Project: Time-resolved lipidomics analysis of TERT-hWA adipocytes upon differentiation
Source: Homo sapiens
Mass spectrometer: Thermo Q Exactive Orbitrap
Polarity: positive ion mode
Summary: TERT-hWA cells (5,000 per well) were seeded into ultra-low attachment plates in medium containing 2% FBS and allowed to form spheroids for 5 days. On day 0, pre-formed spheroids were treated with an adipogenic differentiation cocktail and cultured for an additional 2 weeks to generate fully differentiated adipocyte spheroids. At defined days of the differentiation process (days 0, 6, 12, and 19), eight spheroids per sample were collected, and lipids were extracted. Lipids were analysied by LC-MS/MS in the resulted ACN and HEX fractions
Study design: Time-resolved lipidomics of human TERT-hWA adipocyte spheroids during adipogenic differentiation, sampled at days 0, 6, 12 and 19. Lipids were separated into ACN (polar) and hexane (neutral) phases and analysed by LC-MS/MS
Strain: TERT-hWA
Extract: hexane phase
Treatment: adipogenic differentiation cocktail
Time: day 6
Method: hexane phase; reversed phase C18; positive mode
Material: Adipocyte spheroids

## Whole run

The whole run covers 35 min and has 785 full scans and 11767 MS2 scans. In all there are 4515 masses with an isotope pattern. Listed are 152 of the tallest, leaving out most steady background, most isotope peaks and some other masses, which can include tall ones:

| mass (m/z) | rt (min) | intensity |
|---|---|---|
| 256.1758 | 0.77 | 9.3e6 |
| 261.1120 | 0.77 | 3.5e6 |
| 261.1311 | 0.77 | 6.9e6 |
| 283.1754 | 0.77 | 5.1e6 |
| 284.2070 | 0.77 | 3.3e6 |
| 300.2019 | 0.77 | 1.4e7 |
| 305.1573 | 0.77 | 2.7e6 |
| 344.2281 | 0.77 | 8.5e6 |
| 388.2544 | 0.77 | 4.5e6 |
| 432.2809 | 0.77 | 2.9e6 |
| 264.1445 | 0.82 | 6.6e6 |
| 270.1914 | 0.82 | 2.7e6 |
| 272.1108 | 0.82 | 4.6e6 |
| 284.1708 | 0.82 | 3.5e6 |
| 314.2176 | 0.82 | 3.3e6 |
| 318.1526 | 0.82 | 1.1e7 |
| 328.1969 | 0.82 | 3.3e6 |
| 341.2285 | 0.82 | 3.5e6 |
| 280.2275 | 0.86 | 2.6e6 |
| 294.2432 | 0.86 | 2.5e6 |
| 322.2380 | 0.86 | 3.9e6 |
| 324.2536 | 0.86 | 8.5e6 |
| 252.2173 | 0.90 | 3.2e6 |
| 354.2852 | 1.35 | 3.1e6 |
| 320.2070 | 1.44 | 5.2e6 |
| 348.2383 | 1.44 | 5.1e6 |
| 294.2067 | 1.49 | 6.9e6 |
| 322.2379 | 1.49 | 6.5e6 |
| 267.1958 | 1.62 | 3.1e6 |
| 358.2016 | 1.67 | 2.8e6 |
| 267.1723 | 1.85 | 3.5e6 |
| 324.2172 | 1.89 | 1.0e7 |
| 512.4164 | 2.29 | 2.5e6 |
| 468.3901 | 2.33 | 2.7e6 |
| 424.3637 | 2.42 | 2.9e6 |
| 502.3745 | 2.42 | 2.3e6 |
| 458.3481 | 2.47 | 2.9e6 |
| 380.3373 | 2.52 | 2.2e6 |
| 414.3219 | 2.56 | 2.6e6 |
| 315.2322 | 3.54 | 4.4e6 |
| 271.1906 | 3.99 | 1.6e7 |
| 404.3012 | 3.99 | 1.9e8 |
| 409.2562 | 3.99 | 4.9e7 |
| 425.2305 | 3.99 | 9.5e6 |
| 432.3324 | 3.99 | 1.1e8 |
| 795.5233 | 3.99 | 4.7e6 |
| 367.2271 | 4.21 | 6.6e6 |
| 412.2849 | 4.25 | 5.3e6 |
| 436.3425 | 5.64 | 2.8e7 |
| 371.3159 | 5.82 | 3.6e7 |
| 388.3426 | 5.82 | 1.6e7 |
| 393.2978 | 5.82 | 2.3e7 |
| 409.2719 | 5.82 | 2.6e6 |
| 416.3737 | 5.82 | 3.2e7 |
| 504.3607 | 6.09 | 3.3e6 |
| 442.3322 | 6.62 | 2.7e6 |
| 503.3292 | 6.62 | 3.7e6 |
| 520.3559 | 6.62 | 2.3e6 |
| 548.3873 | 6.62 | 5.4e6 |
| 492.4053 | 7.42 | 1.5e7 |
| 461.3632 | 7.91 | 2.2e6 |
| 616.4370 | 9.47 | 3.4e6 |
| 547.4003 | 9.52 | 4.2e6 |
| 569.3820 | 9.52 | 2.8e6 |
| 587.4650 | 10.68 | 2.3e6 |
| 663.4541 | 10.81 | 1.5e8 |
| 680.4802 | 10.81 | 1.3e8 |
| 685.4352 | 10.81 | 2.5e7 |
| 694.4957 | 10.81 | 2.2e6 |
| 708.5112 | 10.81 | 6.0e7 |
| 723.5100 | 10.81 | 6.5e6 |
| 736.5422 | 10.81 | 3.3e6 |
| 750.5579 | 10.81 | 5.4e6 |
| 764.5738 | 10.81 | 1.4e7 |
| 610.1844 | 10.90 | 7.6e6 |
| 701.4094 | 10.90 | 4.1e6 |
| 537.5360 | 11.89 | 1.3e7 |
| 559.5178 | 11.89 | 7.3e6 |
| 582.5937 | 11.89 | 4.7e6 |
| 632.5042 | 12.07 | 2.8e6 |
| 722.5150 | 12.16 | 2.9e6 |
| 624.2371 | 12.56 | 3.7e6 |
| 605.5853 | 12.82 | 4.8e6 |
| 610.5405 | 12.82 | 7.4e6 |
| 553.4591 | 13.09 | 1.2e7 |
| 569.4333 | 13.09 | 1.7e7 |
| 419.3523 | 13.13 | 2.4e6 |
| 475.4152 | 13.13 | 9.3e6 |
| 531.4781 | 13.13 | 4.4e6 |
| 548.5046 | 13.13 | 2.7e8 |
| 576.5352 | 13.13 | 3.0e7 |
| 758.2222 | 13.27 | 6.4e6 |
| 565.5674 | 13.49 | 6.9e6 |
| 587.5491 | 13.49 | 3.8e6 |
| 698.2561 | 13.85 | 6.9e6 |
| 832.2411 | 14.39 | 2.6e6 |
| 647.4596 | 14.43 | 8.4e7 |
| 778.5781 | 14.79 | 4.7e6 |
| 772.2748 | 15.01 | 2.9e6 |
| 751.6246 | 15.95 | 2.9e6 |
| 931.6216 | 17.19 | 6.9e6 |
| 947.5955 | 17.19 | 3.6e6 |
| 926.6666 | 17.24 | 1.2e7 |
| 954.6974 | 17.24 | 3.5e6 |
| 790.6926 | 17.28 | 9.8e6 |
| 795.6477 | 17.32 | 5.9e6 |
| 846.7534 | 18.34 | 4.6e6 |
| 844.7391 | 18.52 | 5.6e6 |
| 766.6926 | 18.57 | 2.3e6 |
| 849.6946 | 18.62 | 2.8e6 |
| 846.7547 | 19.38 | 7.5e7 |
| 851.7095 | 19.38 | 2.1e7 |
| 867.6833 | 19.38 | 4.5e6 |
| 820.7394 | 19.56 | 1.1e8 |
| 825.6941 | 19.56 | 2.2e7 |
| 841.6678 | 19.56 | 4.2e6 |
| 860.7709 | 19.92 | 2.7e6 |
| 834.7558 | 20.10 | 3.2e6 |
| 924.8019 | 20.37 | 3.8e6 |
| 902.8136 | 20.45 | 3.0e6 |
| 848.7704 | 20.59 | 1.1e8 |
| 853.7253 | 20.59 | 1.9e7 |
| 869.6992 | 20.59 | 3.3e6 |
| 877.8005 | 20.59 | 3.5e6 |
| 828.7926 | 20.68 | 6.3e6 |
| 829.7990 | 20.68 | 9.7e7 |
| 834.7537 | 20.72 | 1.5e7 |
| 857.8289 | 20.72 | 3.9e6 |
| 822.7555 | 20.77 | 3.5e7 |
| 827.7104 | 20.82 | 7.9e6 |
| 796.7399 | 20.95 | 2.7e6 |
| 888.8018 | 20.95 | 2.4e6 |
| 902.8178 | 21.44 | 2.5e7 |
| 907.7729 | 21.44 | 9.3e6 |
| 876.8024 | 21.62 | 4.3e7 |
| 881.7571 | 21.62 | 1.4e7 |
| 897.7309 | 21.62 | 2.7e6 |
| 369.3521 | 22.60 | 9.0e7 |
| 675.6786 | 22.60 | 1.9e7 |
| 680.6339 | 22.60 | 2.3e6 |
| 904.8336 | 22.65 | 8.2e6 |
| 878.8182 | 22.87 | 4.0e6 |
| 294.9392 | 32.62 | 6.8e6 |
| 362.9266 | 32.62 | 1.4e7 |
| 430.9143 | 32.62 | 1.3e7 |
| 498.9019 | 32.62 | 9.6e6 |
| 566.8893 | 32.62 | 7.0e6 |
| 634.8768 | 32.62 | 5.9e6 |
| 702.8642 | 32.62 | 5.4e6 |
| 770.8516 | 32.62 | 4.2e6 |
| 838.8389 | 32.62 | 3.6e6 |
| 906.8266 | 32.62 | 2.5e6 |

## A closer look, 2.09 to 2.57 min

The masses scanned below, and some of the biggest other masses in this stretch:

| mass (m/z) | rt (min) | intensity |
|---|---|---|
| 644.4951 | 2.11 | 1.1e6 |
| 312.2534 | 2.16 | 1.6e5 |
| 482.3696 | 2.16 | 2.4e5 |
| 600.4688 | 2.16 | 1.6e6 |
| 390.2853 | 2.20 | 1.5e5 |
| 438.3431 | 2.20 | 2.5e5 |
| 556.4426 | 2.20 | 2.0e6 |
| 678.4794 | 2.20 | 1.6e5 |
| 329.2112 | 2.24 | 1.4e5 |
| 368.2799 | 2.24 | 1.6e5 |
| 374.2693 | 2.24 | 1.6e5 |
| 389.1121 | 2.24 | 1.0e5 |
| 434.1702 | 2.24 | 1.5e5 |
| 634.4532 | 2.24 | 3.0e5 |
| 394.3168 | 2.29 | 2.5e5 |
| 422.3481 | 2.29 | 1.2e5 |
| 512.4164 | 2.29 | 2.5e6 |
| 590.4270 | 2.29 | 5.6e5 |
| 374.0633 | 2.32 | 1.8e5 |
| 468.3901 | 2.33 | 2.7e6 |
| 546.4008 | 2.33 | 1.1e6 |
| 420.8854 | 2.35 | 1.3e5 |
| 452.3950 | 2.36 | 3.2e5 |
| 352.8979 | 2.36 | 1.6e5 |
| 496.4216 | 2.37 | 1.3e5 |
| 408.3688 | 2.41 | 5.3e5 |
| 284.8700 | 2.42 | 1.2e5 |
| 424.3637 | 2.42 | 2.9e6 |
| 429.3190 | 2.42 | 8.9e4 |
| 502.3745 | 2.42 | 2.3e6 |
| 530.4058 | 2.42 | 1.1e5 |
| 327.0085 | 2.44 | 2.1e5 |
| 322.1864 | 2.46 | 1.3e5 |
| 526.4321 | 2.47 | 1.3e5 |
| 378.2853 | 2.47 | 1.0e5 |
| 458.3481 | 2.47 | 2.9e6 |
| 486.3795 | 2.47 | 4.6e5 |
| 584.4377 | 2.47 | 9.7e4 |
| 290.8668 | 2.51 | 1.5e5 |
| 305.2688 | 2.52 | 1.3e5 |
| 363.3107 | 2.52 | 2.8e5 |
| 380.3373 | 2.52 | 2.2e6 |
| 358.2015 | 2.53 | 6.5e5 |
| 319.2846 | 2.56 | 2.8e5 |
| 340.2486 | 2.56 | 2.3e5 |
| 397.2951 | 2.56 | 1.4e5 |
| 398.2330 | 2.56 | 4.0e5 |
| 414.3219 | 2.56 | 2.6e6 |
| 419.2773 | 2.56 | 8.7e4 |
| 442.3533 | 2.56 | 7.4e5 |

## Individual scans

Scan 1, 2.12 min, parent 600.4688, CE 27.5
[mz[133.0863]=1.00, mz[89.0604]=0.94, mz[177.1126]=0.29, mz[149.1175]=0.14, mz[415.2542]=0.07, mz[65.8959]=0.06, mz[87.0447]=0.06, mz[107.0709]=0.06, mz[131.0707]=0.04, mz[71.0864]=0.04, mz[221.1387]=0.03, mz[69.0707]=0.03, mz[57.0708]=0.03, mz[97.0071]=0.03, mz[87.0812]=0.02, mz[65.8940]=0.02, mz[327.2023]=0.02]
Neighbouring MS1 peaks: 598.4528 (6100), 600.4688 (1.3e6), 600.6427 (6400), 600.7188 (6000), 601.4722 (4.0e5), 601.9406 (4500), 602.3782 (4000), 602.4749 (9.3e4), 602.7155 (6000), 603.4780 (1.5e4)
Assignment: Likely Polidocanol, CCCCCCCCCCCCOCCOCCOCCOCCOCCOCCOCCOCCOCCO or a close isomer (C30H62O10, [M+NH4]+). Class: Organooxygen compounds.

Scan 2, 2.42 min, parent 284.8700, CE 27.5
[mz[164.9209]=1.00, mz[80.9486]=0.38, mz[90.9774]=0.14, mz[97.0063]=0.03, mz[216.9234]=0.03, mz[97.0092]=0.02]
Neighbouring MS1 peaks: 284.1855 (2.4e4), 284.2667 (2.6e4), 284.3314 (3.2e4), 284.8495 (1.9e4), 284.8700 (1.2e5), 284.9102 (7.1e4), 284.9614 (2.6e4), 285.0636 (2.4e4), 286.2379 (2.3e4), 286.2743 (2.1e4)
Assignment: Reads as inorganic or metal-containing ion. The spectrum may be mixed.

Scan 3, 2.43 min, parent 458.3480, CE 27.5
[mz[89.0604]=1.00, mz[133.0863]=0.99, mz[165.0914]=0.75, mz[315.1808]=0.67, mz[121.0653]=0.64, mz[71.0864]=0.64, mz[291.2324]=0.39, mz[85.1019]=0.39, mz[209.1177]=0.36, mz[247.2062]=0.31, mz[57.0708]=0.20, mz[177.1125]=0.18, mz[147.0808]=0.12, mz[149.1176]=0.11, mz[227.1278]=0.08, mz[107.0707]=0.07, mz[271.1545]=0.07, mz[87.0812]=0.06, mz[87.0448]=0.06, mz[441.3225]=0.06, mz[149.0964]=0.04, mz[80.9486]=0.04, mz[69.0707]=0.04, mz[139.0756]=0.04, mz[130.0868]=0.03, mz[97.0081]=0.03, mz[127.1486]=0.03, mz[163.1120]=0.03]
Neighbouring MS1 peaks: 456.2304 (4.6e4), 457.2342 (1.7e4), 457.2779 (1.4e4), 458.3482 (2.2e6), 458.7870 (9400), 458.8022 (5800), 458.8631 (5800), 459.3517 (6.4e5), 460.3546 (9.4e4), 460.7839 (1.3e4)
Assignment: C25H48NO6+; most likely C25H44O6 as [M+NH4]+. No structure assigned. Class: Benzene and substituted derivatives.
Chance of each structure for C25H44O6 [M+NH4]+: CCCCCCC(C)(C)c1ccc(OCCOCCOCCOCCOCCO)cc1: 28%; CCCCCCCCCc1ccc(OCCOCCOCCOCCOCCO)cc1: 14%; other: 58%

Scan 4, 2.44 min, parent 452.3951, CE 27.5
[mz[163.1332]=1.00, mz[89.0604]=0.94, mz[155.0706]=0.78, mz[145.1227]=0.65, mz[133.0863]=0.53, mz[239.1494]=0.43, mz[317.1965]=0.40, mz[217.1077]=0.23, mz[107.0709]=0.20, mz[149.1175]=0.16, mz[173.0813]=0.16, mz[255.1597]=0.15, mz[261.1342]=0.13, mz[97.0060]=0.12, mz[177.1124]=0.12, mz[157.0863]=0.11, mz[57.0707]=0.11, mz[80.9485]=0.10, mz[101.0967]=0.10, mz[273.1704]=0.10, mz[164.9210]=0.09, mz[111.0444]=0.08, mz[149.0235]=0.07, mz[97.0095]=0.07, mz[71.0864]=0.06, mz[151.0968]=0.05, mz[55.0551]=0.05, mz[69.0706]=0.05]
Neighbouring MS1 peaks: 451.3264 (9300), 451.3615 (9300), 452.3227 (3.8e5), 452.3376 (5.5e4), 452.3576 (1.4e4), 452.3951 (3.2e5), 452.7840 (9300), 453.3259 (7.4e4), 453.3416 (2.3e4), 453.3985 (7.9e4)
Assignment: C24H54NO6+; most likely C24H50O6 as [M+NH4]+. No structure assigned. The spectrum may be mixed.
Chance of each structure for C24H50O6 [M+NH4]+: CCCCCCCCCCCCCCOCCOCCOCCOCCOCCO: 19%; CCCCCCCCCCOCCOCCOCCOCCOCCOCCCC: 9%; other: 72%

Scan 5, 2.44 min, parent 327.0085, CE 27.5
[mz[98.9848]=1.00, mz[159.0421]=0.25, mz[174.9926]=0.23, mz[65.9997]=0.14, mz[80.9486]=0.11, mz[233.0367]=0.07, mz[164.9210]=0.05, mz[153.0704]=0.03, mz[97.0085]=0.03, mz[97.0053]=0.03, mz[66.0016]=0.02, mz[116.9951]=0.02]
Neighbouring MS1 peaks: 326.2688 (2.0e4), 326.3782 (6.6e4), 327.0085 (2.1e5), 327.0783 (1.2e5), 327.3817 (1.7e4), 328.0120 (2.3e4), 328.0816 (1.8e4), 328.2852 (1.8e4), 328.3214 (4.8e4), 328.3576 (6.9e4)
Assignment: Tentative composition C9H19Cl3O4P+.

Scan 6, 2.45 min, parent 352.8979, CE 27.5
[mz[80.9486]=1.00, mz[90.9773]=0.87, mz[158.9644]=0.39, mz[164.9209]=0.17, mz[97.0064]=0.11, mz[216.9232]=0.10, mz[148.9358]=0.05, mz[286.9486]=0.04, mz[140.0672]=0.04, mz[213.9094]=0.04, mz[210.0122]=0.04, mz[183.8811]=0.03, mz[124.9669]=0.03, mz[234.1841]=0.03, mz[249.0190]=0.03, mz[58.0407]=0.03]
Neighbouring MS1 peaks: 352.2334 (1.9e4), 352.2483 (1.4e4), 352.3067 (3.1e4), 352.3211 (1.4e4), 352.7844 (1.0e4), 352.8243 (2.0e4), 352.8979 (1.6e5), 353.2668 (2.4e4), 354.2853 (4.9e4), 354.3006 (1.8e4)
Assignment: Reads as inorganic or metal-containing ion.

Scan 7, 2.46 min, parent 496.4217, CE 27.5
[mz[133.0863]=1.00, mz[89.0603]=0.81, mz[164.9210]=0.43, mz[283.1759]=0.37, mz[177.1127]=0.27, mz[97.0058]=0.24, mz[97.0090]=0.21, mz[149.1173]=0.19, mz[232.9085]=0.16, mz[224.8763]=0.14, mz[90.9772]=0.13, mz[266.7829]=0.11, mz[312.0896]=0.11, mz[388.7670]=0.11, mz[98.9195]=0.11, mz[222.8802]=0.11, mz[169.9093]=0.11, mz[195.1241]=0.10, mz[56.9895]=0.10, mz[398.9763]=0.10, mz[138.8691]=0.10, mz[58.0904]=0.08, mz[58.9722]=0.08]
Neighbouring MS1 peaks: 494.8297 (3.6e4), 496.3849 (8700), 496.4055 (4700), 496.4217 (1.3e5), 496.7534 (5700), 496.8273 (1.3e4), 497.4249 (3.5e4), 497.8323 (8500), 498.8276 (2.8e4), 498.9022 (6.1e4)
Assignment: C26H58NO7+; most likely C26H54O7 as [M+NH4]+. No structure assigned. This scan alone may not settle the call.
Chance of each structure for C26H54O7 [M+NH4]+: 3,6,9,12,15,18-Hexaoxadotriacontan-1-ol, CCCCCCCCCCCCCCOCCOCCOCCOCCOCCOCCO: 28%; CCCCCCCCCCCCC(C)OCCOCCOCCOCCOCCOCCO (in silico): 5%; other: 67%

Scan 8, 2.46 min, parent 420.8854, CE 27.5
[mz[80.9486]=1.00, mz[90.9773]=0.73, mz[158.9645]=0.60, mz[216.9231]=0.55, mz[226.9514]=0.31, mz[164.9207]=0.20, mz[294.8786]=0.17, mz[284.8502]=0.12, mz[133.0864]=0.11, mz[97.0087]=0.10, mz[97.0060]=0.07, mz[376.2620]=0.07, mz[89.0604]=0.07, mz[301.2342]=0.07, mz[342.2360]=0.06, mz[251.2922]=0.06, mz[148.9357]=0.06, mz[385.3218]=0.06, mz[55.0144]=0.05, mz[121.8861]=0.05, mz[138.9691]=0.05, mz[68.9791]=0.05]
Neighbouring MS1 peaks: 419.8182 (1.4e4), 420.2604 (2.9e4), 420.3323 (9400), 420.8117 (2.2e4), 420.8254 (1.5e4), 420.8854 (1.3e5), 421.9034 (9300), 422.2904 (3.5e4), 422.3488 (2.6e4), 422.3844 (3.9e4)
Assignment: Reads as inorganic or metal-containing ion.

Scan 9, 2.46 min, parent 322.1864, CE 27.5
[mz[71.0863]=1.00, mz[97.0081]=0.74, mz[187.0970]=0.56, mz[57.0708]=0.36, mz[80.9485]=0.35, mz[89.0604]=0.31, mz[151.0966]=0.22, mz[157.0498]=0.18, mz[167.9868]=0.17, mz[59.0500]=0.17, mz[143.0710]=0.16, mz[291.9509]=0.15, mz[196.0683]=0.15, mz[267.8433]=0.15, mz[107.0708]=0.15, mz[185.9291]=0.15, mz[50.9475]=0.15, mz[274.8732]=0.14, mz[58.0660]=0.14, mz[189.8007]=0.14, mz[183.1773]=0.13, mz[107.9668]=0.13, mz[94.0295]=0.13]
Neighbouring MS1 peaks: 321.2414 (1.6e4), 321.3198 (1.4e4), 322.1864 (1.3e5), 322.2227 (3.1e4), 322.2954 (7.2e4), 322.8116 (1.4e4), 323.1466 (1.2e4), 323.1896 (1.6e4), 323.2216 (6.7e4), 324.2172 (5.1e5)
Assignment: Tentative composition C14H28NO7+. This spectrum alone may not be enough to confirm it. The spectrum may be mixed.

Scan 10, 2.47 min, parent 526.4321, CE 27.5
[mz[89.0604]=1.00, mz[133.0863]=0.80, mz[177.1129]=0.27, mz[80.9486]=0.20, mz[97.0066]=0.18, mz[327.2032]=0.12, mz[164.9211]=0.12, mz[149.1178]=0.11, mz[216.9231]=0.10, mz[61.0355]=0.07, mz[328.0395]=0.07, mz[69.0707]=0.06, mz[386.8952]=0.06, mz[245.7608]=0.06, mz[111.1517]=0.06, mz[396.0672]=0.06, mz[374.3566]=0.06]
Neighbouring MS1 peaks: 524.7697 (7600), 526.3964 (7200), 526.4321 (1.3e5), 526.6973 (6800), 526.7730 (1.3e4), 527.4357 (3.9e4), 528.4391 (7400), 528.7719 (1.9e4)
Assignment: C27H60NO8+; most likely C27H56O8 as [M+NH4]+. No structure assigned. Class: Organooxygen compounds.
Chance of each structure for C27H56O8 [M+NH4]+: CCCCCCCCCCCCCOCCOCCOCCOCCOCCOCCOCCO: 27%; CC(C)CCCCCCCCCCOCCOCCOCCOCCOCCOCCOCCO: 7%; CCCCCCCCCCCC(C)OCCOCCOCCOCCOCCOCCOCCO (in silico): 4%; other: 62%

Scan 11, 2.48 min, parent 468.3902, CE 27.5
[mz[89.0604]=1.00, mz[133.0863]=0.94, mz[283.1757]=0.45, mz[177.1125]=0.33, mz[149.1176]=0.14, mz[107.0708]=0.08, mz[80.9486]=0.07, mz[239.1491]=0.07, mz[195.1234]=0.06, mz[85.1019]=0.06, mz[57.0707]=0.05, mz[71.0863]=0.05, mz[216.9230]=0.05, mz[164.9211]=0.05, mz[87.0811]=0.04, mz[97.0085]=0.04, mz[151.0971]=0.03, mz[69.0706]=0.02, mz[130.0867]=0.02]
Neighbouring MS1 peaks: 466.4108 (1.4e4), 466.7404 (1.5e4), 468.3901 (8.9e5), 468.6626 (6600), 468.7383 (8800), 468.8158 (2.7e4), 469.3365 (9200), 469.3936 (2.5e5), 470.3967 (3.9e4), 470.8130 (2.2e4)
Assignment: C24H54NO7+; most likely C24H50O7 as [M+NH4]+. No structure assigned. Class: Organooxygen compounds.
Chance of each structure for C24H50O7 [M+NH4]+: Hexaethylene glycol monododecyl ether, CCCCCCCCCCCCOCCOCCOCCOCCOCCOCCO: 38%; CCCCCCCCCCC(C)OCCOCCOCCOCCOCCOCCO (in silico): 5%; other: 57%

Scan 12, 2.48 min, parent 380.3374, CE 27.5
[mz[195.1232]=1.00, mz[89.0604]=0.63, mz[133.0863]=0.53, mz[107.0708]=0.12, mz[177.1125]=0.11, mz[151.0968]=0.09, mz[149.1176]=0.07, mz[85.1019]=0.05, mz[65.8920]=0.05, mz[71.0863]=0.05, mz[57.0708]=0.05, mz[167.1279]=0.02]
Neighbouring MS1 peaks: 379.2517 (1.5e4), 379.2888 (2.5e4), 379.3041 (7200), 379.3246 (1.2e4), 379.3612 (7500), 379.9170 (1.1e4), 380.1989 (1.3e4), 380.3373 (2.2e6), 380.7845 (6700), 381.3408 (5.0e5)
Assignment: [M+NH4]+ of C20H42O5; a weak lead is 3,6,9,12-Tetraoxatetracosan-1-ol, CCCCCCCCCCCCOCCOCCOCCOCCO or something close to it. Class: Organooxygen compounds.

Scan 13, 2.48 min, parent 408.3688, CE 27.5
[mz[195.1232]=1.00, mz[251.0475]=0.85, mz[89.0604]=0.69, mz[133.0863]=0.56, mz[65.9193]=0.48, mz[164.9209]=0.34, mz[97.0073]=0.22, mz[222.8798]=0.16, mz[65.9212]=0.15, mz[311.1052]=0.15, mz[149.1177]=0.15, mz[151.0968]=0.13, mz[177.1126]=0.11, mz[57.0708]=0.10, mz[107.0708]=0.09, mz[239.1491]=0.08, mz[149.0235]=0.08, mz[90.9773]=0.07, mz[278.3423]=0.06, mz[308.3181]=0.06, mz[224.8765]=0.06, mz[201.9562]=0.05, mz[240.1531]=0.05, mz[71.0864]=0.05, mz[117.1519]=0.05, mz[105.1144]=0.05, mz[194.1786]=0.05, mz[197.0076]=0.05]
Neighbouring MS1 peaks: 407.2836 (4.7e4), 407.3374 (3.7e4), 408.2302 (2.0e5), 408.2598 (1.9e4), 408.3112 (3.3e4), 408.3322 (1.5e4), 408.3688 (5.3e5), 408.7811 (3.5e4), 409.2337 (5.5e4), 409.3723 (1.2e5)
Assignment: Tentative composition C22H50NO5+.
Chance of each structure for C22H46O5 [M+NH4]+: 2-[2-[2-(2-tetradecoxyethoxy)ethoxy]ethoxy]ethanol, CCCCCCCCCCCCCCOCCOCCOCCOCCO: 39%; CCCCCCCCCCCCC(C)OCCOCCOCCOCCO (in silico): 3%; other: 58%

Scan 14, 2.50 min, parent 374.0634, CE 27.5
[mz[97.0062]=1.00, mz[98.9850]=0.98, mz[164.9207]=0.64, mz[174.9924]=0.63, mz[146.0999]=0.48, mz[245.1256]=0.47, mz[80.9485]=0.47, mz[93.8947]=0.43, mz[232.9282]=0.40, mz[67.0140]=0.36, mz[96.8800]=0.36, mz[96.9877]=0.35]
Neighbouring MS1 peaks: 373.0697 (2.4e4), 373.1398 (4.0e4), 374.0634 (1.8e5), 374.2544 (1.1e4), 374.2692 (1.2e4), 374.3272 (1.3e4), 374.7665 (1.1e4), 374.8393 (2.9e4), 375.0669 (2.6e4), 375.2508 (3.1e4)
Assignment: Reads as inorganic or metal-containing ion. This scan alone may not settle the call.

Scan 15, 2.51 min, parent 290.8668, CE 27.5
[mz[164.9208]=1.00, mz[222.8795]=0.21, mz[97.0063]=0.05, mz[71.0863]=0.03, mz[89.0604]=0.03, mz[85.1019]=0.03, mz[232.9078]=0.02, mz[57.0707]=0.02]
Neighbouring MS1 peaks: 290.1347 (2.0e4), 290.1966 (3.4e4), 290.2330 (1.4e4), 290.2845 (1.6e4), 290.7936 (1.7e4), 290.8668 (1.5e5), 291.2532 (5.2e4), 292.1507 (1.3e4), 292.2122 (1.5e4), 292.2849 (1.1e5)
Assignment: Reads as inorganic or metal-containing ion.

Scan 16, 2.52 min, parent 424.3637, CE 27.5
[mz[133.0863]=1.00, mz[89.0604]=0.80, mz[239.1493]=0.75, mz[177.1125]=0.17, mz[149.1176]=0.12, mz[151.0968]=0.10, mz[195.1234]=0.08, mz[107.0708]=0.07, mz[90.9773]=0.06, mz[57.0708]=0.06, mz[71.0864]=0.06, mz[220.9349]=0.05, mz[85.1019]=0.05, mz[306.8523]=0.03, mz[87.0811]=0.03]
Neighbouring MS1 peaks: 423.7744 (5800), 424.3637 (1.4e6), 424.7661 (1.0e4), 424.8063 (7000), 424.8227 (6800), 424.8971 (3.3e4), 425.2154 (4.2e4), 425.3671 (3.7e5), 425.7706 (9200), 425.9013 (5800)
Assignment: Likely Laureth-5, CCCCCCCCCCCCOCCOCCOCCOCCOCCO or a close isomer (C22H46O6, [M+NH4]+). Class: Organooxygen compounds.
Chance of each structure for C22H46O6 [M+NH4]+: Laureth-5, CCCCCCCCCCCCOCCOCCOCCOCCOCCO: 48%; CCCCCCCCCCC(C)OCCOCCOCCOCCOCCO: 17%; CCCCCCCCCC(CC)OCCOCCOCCOCCOCCO: 9%; CCCCCCCC(CCCC)OCCOCCOCCOCCOCCO: 4%; other: 22%

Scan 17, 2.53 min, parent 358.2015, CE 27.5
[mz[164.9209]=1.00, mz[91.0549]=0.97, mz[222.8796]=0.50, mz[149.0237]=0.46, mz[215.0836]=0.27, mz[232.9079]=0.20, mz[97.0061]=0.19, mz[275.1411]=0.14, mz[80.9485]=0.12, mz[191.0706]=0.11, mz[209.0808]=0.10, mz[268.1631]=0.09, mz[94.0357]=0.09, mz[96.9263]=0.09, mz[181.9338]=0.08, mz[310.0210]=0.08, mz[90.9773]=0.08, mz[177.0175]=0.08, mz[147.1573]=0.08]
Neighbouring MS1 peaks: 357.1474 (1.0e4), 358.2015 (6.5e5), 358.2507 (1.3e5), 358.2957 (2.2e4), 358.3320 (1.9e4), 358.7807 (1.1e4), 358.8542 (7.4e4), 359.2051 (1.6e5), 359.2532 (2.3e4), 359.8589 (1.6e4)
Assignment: Tentative composition C21H28NO4+. This scan alone may not settle the call. Much of the strong signal is not assigned to this ion.

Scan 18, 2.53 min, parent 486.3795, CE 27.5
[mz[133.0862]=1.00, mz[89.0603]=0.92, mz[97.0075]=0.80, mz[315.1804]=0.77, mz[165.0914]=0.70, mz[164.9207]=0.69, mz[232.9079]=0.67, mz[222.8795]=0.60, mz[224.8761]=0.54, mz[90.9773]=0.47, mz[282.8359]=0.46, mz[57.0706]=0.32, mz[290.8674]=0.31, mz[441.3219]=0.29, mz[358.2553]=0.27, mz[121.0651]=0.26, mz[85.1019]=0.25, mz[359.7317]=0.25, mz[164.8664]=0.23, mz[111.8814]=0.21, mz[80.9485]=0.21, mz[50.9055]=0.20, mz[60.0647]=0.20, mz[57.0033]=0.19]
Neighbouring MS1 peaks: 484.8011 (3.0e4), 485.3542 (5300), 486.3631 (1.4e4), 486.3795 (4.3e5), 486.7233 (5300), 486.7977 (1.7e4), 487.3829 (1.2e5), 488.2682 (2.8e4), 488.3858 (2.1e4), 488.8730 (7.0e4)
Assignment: Neutral losses: C2H7N to 441.3219. Tentative composition C27H52NO6+. This scan alone may not settle the call. Much of the strong signal is not assigned to this ion.

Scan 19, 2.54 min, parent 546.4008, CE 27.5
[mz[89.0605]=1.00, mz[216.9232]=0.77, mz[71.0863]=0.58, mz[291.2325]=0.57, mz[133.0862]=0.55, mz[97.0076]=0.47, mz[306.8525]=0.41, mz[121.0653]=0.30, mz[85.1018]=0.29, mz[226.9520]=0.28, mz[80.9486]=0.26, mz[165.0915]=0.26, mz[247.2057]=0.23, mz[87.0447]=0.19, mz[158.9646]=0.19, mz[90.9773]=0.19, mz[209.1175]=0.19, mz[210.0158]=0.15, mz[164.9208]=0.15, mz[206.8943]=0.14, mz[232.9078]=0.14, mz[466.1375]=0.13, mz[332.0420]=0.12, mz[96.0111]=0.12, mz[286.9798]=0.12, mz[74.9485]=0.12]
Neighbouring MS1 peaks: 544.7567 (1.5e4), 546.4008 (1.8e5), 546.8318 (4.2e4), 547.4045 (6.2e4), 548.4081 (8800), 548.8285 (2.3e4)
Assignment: C29H56NO8+; most likely C29H52O8 as [M+NH4]+. No structure assigned. Class: Phenol ethers.
Chance of each structure for C29H52O8 [M+NH4]+: CCCCCCCCCc1ccc(OCCOCCOCCOCCOCCOCCOCCO)cc1: 39%; CC(C)CCCCCCc1ccc(OCCOCCOCCOCCOCCOCCOCCO)cc1: 6%; CCCCCCCCCc1ccccc1OCCOCCOCCOCCOCCOCCOCCO: 3%; other: 52%

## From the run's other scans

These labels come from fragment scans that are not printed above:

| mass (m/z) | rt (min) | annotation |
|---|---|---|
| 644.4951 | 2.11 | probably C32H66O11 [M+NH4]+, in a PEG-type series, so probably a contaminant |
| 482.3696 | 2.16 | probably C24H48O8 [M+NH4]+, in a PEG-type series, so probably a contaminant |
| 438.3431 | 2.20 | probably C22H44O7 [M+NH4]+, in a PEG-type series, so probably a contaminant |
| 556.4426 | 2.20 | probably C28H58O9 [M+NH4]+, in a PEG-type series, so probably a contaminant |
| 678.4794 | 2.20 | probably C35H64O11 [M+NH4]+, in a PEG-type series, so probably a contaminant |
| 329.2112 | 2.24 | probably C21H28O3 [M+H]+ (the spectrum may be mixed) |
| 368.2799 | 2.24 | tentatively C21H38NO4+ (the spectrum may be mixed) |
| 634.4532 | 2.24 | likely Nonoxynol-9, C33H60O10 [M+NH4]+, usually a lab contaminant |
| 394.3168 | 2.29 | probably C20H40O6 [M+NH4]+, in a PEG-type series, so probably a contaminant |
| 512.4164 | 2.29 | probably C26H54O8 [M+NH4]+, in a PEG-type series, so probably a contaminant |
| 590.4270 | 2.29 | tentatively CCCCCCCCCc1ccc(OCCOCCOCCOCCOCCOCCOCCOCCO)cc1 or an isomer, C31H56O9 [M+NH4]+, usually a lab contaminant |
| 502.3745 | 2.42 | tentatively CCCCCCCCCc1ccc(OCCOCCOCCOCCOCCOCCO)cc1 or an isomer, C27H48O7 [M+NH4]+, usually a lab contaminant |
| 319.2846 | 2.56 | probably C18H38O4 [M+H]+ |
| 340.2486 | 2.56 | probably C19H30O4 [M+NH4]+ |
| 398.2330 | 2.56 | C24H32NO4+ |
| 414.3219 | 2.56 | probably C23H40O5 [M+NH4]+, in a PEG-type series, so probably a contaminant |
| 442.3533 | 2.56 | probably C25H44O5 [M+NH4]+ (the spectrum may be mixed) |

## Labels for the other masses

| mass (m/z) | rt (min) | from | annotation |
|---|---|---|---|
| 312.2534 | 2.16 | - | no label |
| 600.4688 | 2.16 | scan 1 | likely Polidocanol or an isomer, C30H62O10 [M+NH4]+, usually a lab contaminant |
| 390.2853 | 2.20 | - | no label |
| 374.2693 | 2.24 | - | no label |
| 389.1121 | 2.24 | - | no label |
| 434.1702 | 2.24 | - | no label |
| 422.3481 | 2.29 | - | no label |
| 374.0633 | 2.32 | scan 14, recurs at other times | probably an inorganic or metal-containing ion (perhaps background, or a peak's tail) |
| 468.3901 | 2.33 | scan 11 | probably C24H50O7 [M+NH4]+, in a PEG-type series, so probably a contaminant |
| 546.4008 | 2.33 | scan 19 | probably C29H52O8 [M+NH4]+, in a PEG-type series, so probably a contaminant |
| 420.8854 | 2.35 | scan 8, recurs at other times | probably an inorganic or metal-containing ion (perhaps background, or a peak's tail) |
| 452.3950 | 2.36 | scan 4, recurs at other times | probably C24H50O6 [M+NH4]+ (the spectrum may be mixed) (perhaps background, or a peak's tail) |
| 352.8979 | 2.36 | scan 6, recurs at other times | probably an inorganic or metal-containing ion (perhaps background, or a peak's tail) |
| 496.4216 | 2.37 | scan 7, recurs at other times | probably C26H54O7 [M+NH4]+ (perhaps background, or a peak's tail) |
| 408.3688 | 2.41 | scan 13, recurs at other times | tentatively C22H50NO5+ (perhaps background, or a peak's tail) |
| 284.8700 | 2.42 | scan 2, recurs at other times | probably an inorganic or metal-containing ion (perhaps background, or a peak's tail) |
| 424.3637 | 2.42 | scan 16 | likely Laureth-5 or an isomer, C22H46O6 [M+NH4]+, usually a lab contaminant |
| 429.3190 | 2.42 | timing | probably [M+Na]+ of the molecule that gives 424.3637 (likely Laureth-5 or an isomer), usually a lab contaminant |
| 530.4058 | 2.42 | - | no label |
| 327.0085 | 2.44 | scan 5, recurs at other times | tentatively C9H19Cl3O4P+ (perhaps background, or a peak's tail) |
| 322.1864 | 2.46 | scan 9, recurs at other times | tentatively C14H28NO7+ (the spectrum may be mixed) (perhaps background, or a peak's tail) |
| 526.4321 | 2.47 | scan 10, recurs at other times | probably C27H56O8 [M+NH4]+ (perhaps background, or a peak's tail) |
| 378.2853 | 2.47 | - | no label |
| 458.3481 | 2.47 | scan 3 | probably C25H44O6 [M+NH4]+, in a PEG-type series, so probably a contaminant |
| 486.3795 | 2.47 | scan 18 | tentatively C27H52NO6+ (the spectrum may be mixed) |
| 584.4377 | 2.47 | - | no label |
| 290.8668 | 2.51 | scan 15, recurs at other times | probably an inorganic or metal-containing ion (perhaps background, or a peak's tail) |
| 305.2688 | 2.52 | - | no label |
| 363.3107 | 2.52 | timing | probably [M+H]+ of the molecule that gives 380.3373 (tentatively 3,6,9,12-Tetraoxatetracosan-1-ol or an isomer), usually a lab contaminant |
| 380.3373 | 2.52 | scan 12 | tentatively 3,6,9,12-Tetraoxatetracosan-1-ol or an isomer, C20H42O5 [M+NH4]+, usually a lab contaminant |
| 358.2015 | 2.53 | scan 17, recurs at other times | tentatively C21H28NO4+ (the spectrum may be mixed) (perhaps background, or a peak's tail) |
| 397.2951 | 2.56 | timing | probably [M+H]+ of the molecule that gives 414.3219 (C23H40O5), in a PEG-type series, so probably a contaminant |
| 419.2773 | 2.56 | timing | probably [M+Na]+ of the molecule that gives 414.3219 (C23H40O5), in a PEG-type series, so probably a contaminant |

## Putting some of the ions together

- At 2.42 min, 2 masses probably come from one molecule, likely Laureth-5 or an isomer (C22H46O6), usually a lab contaminant: 424.3637 [M+NH4]+ and 429.3190 [M+Na]+.
- At 2.52 min, 2 masses probably come from one molecule, tentatively 3,6,9,12-Tetraoxatetracosan-1-ol or an isomer (C20H42O5), usually a lab contaminant: 380.3373 [M+NH4]+ and 363.3107 [M+H]+.
- At 2.56 min, 3 masses probably come from one molecule, C23H40O5, in a PEG-type series, so probably a contaminant: 414.3219 [M+NH4]+, 397.2951 [M+H]+ and 419.2773 [M+Na]+.